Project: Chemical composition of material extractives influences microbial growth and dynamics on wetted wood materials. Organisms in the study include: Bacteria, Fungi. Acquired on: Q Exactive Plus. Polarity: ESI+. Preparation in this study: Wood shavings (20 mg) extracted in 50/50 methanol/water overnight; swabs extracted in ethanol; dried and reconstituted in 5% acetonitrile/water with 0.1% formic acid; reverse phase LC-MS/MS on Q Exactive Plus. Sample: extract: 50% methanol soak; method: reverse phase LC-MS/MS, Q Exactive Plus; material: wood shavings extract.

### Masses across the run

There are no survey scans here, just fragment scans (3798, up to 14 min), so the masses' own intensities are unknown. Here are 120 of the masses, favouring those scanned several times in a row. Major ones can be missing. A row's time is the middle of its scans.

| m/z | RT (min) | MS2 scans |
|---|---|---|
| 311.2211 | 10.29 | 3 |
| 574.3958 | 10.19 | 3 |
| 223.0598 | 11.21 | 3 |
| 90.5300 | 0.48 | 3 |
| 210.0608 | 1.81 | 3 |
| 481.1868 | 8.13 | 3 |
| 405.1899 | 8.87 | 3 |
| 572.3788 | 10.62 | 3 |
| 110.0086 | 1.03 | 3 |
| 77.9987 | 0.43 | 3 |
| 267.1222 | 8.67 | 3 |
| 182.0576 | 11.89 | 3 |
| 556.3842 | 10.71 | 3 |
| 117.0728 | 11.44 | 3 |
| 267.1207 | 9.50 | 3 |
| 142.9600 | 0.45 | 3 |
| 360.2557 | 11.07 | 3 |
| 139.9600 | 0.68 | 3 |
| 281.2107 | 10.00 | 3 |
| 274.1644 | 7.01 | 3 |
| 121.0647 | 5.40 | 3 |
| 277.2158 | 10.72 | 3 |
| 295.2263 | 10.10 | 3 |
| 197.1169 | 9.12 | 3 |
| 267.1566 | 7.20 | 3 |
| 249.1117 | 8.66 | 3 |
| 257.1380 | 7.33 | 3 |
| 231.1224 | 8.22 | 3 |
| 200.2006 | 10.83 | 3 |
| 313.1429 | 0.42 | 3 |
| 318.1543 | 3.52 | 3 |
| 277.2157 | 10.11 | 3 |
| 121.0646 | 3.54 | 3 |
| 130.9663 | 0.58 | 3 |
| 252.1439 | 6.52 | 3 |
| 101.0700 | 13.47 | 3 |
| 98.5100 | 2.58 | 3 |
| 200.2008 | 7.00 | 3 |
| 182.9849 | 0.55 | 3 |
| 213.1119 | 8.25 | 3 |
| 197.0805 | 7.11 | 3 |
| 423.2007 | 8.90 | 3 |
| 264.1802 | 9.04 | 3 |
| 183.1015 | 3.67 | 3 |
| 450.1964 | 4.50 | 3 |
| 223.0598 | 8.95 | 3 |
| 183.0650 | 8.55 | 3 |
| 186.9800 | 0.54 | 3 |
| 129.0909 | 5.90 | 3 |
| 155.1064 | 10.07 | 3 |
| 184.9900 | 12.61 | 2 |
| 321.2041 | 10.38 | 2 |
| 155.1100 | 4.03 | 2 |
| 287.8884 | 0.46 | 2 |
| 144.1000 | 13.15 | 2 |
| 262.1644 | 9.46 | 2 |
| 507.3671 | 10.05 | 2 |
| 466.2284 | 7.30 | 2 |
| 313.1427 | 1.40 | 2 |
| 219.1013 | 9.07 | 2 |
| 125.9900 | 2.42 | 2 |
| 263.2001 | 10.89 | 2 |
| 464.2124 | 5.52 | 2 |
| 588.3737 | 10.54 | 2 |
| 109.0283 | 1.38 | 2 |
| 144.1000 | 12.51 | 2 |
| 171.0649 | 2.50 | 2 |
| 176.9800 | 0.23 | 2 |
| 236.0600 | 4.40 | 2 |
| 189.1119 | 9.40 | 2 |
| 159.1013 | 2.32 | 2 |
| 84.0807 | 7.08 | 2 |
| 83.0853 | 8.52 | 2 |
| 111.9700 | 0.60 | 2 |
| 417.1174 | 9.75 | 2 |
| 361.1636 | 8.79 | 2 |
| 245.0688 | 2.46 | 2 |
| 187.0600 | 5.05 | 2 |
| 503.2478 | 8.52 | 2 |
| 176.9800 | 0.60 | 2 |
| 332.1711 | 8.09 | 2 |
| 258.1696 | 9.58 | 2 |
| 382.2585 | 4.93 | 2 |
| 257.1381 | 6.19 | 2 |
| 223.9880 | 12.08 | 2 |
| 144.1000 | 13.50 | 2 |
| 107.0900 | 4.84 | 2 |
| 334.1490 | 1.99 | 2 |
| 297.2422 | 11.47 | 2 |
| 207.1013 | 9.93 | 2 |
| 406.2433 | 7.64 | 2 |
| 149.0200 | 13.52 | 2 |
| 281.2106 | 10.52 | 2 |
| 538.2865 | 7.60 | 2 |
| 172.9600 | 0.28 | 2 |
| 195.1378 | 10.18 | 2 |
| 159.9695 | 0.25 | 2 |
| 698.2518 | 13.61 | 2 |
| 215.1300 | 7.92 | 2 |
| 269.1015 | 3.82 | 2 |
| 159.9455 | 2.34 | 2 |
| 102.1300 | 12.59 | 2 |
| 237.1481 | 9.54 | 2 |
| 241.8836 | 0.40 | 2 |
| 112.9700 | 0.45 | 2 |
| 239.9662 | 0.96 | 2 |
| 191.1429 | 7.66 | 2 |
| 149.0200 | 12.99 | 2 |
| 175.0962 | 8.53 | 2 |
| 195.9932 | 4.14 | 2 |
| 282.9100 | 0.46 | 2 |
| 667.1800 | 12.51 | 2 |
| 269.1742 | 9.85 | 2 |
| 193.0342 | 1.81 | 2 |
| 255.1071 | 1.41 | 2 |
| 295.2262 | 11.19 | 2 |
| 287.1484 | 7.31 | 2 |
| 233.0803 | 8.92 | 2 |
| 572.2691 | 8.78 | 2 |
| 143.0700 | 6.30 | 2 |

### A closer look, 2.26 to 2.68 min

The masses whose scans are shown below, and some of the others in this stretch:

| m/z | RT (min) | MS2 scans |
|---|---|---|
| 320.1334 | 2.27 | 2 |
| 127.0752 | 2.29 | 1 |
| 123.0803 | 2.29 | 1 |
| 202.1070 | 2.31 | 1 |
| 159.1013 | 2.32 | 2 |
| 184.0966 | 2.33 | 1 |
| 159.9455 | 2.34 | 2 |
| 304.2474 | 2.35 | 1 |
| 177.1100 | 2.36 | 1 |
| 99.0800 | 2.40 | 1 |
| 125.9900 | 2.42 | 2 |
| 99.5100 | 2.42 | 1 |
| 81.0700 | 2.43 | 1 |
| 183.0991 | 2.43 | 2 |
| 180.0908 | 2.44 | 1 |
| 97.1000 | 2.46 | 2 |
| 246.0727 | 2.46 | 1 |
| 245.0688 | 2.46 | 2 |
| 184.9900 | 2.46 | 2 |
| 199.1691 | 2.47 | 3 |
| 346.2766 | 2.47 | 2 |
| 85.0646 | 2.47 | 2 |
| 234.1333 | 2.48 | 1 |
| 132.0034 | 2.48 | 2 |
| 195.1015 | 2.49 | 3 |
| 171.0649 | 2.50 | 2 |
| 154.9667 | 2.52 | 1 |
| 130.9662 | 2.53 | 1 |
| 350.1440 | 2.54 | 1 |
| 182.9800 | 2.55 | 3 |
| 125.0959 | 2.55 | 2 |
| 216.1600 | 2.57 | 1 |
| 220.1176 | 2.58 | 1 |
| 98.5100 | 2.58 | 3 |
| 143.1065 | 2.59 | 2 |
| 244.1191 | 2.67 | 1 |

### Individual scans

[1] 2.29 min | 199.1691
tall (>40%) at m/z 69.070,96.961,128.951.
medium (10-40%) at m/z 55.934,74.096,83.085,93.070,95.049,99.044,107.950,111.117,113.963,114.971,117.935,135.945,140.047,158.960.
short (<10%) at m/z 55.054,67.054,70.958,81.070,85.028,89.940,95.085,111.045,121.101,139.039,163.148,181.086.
C12H23O2+; most likely C12H22O2 as [M+H]+. No structure assigned. Much of the strong signal is not assigned to this ion.

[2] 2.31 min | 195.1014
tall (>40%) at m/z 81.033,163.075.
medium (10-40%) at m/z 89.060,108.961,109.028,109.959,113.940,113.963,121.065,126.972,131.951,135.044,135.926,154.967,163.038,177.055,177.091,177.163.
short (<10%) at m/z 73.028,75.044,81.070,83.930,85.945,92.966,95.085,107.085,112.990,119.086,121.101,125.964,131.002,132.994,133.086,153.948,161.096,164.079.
C11H15O3+; most likely C11H14O3 as [M+H]+. No structure assigned. Estimated probability 0.91.
Annotated peaks:
- 73.028: C3H5O2+ (loss of C8H10O)
- 75.044: C3H7O2+ (loss of C8H8O)
- 81.033: C5H5O+ (loss of C6H10O2)
- 81.070: C6H9+ (loss of C5H6O3)
- 95.085: C7H11+ (loss of C4H4O3)
- 107.085: C8H11+ (loss of C3H4O3)
- 109.028: C6H5O2+ (loss of C5H10O)
- 119.086: C9H11+ (loss of C2H4O3)
- 121.065: C8H9O+ (loss of C3H6O2)
- 121.101: C9H13+ (loss of C2H2O3)
- 135.044: C8H7O2+ (loss of C3H8O)
- 163.075: C10H11O2+ (loss of CH4O)
- 177.091: C11H13O2+ (loss of H2O)

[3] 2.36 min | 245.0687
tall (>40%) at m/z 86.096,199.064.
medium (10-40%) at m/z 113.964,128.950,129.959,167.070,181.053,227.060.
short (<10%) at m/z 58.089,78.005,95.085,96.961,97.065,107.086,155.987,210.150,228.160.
Ion formula probably C10H14ClN2O3+. Estimated probability 0.63.
Annotated peaks:
- 86.096: C5H12N+ (loss of C5H2ClNO3)
- 95.085: C7H11+ (loss of C3H3ClN2O3)
- 97.065: C6H9O+ (loss of C4H5ClN2O2)
- 107.086: C8H11+ (loss of C2H3ClN2O3)
- 167.070: C9H11O3+ (loss of CH3ClN2)
- 181.053: C9H10ClN2+ (loss of CH2O2 + H2O)
- 199.064: C9H12ClN2O+ (loss of CH2O2)

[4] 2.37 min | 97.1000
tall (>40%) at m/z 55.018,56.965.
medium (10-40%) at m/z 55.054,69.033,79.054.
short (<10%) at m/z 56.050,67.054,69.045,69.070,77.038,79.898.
By mass alone: 69.070 C5H9+, 55.054 C4H7+. No confident formula. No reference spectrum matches.

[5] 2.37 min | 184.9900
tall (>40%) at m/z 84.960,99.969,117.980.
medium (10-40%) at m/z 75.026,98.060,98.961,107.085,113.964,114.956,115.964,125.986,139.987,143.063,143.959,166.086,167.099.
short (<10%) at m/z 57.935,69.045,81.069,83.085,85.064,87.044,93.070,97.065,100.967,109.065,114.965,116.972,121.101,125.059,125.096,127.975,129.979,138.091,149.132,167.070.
Likely inorganic or metal-containing ion. Estimated probability 0.80.

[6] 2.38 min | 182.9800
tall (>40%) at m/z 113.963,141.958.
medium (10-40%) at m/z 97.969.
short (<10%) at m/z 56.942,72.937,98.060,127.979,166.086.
Likely inorganic or metal-containing ion. Estimated probability 0.80.

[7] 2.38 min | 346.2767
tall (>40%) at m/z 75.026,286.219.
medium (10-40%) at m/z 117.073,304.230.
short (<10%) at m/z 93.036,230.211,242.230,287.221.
Neutral losses: C3H6 to 304.230. Ranked ion formulas (unconfirmed): C19H40NO2S+, score 0.22. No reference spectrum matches.

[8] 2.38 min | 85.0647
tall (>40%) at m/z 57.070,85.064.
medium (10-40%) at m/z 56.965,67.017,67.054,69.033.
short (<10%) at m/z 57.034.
Neutral losses: H2O to 67.054, CO to 57.070, C2H4 to 57.034. By mass alone: 69.033 C4H5O+, 67.054 C5H7+, 57.070 C4H9+, 57.034 C3H5O+. No confident formula. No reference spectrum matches.

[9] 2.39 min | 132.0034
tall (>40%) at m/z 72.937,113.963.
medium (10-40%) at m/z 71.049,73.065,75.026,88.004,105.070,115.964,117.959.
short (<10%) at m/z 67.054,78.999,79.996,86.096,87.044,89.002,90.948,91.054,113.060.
No confident formula. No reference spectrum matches.

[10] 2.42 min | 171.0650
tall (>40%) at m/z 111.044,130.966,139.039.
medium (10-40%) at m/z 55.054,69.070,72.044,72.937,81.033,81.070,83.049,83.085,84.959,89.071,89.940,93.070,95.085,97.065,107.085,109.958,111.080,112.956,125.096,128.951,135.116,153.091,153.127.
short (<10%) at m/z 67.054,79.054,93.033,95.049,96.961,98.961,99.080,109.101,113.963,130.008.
C8H11O4+; most likely C8H10O4 as [M+H]+. No structure assigned. Estimated probability 0.96.
Annotated peaks:
- 55.054: C4H7+ (loss of C4H4O4)
- 67.054: C5H7+ (loss of C3H4O4)
- 69.070: C5H9+ (loss of C3H2O4)
- 79.054: C6H7+ (loss of C2H4O4)
- 81.033: C5H5O+ (loss of C3H6O3)
- 81.070: C6H9+ (loss of C2H2O4)
- 83.049: C5H7O+ (loss of C3H4O3)
- 83.085: C6H11+ (loss of C2O4)
- 93.033: C6H5O+ (loss of C2H6O3)
- 93.070: C7H9+ (loss of CH2O4)
- 95.049: C6H7O+ (loss of C2H4O3)
- 97.065: C6H9O+ (loss of C2H2O3)
- 99.080: C6H11O+ (loss of C2O3)
- 111.044: C6H7O2+ (loss of C2H4O2)
- 139.039: C7H7O3+ (loss of CH4O)

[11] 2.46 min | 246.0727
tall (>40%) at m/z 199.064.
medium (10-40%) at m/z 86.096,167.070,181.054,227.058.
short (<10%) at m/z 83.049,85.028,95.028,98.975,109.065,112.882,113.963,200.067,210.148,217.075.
By mass alone: 109.065 C7H9O+, 86.096 C5H12N+, 85.028 C4H5O2+, 83.049 C5H7O+. No confident formula. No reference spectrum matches.

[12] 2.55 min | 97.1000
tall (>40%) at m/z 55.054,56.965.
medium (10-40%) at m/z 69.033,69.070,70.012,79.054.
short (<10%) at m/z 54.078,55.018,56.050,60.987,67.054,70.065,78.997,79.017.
Neutral losses: C2H4 to 69.070. By mass alone: 69.070 C5H9+, 67.054 C5H7+, 55.054 C4H7+. No confident formula. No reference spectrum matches.

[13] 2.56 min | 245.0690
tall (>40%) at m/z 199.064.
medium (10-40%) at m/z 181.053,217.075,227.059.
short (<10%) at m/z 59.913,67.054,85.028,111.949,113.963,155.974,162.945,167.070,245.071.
Neutral losses: H2O to 227.059, CO to 217.075, CH2O2 to 199.064, CH2O2 + H2O to 181.053. Ranked ion formulas (unconfirmed): C8H13N4O3S+, score 0.55; C7H19O5P2+, score 0.26. Top candidate: [M+H]+ of C8H12N4O3S. If C8H13N4O3S+: fragment formulas: 227.059 C8H11N4O2S+, 217.075 C7H13N4O2S+, 199.064 C7H11N4OS+, 181.053 C7H9N4S+, 113.963 C3NO2S+, 85.028 C4H5O2+, 67.054 C5H7+. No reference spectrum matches.

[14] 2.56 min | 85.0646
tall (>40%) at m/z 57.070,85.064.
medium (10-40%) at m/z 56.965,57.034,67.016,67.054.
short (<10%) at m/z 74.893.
C5H9O+; most likely C5H8O as [M+H]+. No structure assigned. Estimated probability 0.73.
Ranked candidates:
- pent-3-en-2-one, CC=CC(C)=O as [M+H]+, p=0.06
- 5-hydroxypentan-2-one, CC(=O)CCCO as [M+H-H2O]+, p=0.04
- Cyclopentanone, O=C1CCCC1 as [M+H]+, p=0.04
- not listed, p=0.86
Annotated peaks:
- 57.034: C3H5O+ (loss of C2H4)
- 57.070: C4H9+ (loss of CO)
- 67.054: C5H7+ (loss of H2O)
- 85.064: precursor

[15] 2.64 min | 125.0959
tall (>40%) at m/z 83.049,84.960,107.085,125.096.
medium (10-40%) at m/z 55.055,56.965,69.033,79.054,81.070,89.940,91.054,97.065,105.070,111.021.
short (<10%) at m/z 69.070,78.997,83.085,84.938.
The ion is C8H13O+. Estimated probability 1.00.
Annotated peaks:
- 55.055: C4H7+ (loss of C4H6O)
- 69.033: C4H5O+ (loss of C4H8)
- 69.070: C5H9+ (loss of C3H4O)
- 79.054: C6H7+ (loss of C2H6O)
- 81.070: C6H9+ (loss of C2H4O)
- 83.049: C5H7O+ (loss of C3H6)
- 83.085: C6H11+ (loss of C2H2O)
- 91.054: C7H7+
- 97.065: C6H9O+ (loss of C2H4)
- 107.085: C8H11+ (loss of H2O)
- 125.096: precursor

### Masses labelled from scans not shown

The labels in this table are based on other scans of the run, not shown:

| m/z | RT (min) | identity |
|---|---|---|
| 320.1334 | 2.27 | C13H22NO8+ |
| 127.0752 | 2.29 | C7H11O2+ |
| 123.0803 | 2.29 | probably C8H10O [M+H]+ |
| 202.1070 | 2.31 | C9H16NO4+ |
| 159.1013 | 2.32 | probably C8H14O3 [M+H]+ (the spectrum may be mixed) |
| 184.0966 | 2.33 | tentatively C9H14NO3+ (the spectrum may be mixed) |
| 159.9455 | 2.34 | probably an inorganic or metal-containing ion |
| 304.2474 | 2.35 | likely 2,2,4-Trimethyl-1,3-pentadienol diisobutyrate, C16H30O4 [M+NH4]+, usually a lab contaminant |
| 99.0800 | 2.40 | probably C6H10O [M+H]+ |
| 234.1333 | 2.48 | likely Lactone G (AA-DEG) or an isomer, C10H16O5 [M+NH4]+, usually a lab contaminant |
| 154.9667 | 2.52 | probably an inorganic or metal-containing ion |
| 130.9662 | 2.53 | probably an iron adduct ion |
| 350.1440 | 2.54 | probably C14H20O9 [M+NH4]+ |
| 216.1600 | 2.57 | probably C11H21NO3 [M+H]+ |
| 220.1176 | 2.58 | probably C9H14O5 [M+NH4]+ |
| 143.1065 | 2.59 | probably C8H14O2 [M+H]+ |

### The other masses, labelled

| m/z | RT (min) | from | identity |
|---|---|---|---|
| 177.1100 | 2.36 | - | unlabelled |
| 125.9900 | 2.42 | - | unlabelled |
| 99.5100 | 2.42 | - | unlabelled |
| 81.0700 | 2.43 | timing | probably [M+H-H2O]+ of the molecule that gives 99.0800 (C6H10O) |
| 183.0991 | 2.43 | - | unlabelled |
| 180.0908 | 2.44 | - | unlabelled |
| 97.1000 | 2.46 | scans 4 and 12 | unlabelled |
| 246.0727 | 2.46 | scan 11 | unlabelled |
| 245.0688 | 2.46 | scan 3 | tentatively C10H14ClN2O3+ |
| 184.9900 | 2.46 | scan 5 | probably an inorganic or metal-containing ion |
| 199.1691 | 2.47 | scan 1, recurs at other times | probably C12H22O2 [M+H]+ (the spectrum may be mixed) (perhaps background, or a peak's tail) |
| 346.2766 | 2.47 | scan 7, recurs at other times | unlabelled (perhaps background, or a peak's tail) |
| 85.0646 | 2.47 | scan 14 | probably C5H8O [M+H]+ |
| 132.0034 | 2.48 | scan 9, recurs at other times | unlabelled (perhaps background, or a peak's tail) |
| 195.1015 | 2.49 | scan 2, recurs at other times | probably C11H14O3 [M+H]+ (perhaps background, or a peak's tail) |
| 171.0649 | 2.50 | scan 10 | probably C8H10O4 [M+H]+ |
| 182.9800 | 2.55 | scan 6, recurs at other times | probably an inorganic or metal-containing ion (perhaps background, or a peak's tail) |
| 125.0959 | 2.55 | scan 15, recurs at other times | C8H13O+ (perhaps background, or a peak's tail) |
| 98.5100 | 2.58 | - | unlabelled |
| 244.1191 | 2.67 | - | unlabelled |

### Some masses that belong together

- At 2.40 min, 2 masses probably come from one molecule, C6H10O: 99.0800 [M+H]+ and 81.0700 [M+H-H2O]+.